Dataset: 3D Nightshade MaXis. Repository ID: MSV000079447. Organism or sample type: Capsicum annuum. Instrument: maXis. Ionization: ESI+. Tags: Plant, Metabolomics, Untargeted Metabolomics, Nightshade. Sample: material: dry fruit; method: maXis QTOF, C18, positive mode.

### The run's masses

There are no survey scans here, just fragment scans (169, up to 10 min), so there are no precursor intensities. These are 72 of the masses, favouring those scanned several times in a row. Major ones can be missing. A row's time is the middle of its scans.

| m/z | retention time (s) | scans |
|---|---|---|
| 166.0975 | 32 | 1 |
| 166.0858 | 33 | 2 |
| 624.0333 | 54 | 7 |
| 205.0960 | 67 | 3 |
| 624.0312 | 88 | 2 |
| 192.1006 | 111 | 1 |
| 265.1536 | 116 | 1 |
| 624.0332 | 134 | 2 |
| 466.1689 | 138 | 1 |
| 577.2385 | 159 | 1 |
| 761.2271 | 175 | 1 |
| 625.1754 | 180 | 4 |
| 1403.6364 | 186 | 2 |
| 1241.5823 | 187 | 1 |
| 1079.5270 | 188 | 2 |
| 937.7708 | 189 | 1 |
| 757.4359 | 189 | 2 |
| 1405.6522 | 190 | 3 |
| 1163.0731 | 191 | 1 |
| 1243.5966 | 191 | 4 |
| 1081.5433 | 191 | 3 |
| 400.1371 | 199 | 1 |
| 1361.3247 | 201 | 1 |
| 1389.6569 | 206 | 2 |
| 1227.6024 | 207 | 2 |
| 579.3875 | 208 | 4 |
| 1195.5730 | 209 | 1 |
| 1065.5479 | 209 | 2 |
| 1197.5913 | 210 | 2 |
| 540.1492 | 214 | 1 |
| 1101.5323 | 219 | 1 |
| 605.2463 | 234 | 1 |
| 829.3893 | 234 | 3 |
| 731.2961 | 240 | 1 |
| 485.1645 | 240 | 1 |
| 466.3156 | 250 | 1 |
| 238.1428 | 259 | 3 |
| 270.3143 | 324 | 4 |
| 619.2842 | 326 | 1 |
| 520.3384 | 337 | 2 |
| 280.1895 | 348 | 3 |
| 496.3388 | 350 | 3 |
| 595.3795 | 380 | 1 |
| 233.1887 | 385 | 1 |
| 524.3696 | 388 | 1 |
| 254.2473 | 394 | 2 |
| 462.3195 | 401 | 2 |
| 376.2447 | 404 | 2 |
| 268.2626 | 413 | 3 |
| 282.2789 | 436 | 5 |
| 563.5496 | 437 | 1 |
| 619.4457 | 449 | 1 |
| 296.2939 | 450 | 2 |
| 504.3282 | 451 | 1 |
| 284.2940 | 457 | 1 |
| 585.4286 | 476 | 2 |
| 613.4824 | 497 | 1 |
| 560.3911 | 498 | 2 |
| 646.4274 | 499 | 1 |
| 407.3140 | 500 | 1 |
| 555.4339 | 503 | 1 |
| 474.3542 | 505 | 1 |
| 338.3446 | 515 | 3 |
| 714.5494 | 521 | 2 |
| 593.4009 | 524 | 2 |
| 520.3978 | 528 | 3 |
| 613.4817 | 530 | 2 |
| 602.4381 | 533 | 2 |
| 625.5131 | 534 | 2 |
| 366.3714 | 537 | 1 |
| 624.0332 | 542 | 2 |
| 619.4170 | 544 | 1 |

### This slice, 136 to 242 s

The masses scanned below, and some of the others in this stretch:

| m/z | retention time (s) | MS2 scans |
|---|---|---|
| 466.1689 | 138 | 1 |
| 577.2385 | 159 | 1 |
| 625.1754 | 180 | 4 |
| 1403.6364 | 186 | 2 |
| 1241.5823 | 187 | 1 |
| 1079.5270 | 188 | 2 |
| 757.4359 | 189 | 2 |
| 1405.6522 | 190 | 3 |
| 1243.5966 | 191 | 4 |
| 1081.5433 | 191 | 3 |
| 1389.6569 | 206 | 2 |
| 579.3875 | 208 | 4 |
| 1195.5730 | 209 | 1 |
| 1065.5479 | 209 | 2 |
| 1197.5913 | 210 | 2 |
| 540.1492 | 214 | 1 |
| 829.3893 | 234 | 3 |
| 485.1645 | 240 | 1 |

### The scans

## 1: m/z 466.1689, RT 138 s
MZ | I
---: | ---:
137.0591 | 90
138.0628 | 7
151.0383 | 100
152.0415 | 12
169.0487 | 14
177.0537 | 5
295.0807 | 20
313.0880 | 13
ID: Ion C22H28NO10+, likely [M+NH4]+ of C22H24O10; structure open.
Possible structures for C22H24O10 [M+NH4]+ (probability): COc1cc(C(=O)OCC2OC(Oc3ccc(C(C)=O)cc3)C(O)C(O)C2O)ccc1O (in silico): 22%; other: 78%
Assigned peaks: 137.0591 = C8H9O2+; 151.0383 = C8H7O3+; 169.0487 = C8H9O4+; 177.0537 = C10H9O3+; 295.0807 = C14H15O7+; 313.0880 = C14H17O8+

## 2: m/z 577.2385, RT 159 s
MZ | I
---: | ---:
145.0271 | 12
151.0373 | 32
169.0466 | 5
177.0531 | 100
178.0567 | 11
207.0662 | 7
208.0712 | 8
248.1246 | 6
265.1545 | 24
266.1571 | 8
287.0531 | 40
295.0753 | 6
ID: Composition C28H37N2O11+; not identified further.
Assigned peaks: 145.0271 = C9H5O2+; 151.0373 = C8H7O3+; 177.0531 = C10H9O3+; 265.1545 = C14H21N2O3+; 287.0531 = C15H11O6+

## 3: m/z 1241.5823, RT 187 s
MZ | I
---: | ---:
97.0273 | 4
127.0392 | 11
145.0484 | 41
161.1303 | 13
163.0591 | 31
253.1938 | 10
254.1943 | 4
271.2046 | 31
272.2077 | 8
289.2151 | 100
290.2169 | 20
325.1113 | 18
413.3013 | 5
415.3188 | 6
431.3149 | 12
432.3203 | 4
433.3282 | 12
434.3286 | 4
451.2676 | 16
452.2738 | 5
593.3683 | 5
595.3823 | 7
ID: Composition C57H93O29+; not identified further. Class: Steroids and steroid derivatives.
Assigned peaks: 97.0273 = C5H5O2+; 127.0392 = C6H7O3+; 145.0484 = C6H9O4+; 161.1303 = C12H17+; 163.0591 = C6H11O5+; 253.1938 = C19H25+; 271.2046 = C19H27O+; 289.2151 = C19H29O2+; 325.1113 = C12H21O10+; 413.3013 = C27H41O3+; 415.3188 = C27H43O3+; 431.3149 = C27H43O4+; 433.3282 = C27H45O4+; 451.2676 = C25H39O7+

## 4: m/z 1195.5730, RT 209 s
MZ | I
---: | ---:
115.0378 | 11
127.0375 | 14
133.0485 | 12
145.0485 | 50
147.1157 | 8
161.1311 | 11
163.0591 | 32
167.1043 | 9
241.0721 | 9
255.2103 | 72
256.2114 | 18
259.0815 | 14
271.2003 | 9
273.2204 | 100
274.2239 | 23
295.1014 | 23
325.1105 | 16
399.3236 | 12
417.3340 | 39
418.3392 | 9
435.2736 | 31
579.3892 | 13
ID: Composition C56H91O27+; not identified further. Class: Steroids and steroid derivatives.
Assigned peaks: 115.0378 = C5H7O3+; 127.0375 = C6H7O3+; 133.0485 = C5H9O4+; 145.0485 = C6H9O4+; 147.1157 = C11H15+; 161.1311 = C12H17+; 163.0591 = C6H11O5+; 167.1043 = C10H15O2+; 255.2103 = C19H27+; 259.0815 = C11H15O7+; 273.2204 = C19H29O+; 295.1014 = C11H19O9+; 325.1105 = C12H21O10+; 399.3236 = C27H43O2+; 417.3340 = C27H45O3+; 435.2736 = C25H39O6+

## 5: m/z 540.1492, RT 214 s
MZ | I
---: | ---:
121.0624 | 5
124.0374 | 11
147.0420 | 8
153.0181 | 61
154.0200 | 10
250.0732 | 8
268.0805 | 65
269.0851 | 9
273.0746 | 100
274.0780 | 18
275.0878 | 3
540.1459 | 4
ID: Composition C27H26NO11+; not identified further. Class: Flavonoids.
Assigned peaks: 124.0374 = C6H6NO2+; 147.0420 = C9H7O2+; 153.0181 = C7H5O4+; 268.0805 = C12H14NO6+; 273.0746 = C15H13O5+; 540.1459 = C27H26NO11+ (precursor)

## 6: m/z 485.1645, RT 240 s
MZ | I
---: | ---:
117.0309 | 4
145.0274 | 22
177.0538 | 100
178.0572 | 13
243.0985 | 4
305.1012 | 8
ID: Composition C22H29O12+; not identified further.
Assigned peaks: 145.0274 = C9H5O2+; 177.0538 = C10H9O3+; 305.1012 = C16H17O6+

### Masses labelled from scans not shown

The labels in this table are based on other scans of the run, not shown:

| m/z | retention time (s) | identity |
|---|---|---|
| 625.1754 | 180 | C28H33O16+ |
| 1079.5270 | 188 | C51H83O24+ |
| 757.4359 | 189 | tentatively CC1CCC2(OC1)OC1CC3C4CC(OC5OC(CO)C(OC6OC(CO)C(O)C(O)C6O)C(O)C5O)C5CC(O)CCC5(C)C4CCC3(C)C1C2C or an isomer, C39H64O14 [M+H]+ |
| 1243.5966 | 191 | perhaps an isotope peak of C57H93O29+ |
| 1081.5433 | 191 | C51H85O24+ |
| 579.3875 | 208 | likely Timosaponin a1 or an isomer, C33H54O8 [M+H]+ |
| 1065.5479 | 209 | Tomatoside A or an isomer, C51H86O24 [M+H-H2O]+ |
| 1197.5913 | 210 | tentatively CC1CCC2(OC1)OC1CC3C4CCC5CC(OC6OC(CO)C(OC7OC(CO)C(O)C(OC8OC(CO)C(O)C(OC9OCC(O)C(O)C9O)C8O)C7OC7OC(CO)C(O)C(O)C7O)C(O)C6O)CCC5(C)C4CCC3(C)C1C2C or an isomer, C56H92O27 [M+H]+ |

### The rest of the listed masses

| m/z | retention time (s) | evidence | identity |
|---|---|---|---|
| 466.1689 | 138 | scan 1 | probably C22H24O10 [M+NH4]+ |
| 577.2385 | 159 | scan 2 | C28H37N2O11+ |
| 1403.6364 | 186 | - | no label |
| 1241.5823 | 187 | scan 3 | C57H93O29+ |
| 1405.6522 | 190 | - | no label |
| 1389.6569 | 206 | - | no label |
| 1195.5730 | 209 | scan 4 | C56H91O27+ |
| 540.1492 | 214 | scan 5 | C27H26NO11+ |
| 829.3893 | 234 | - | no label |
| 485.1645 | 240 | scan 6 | C22H29O12+ |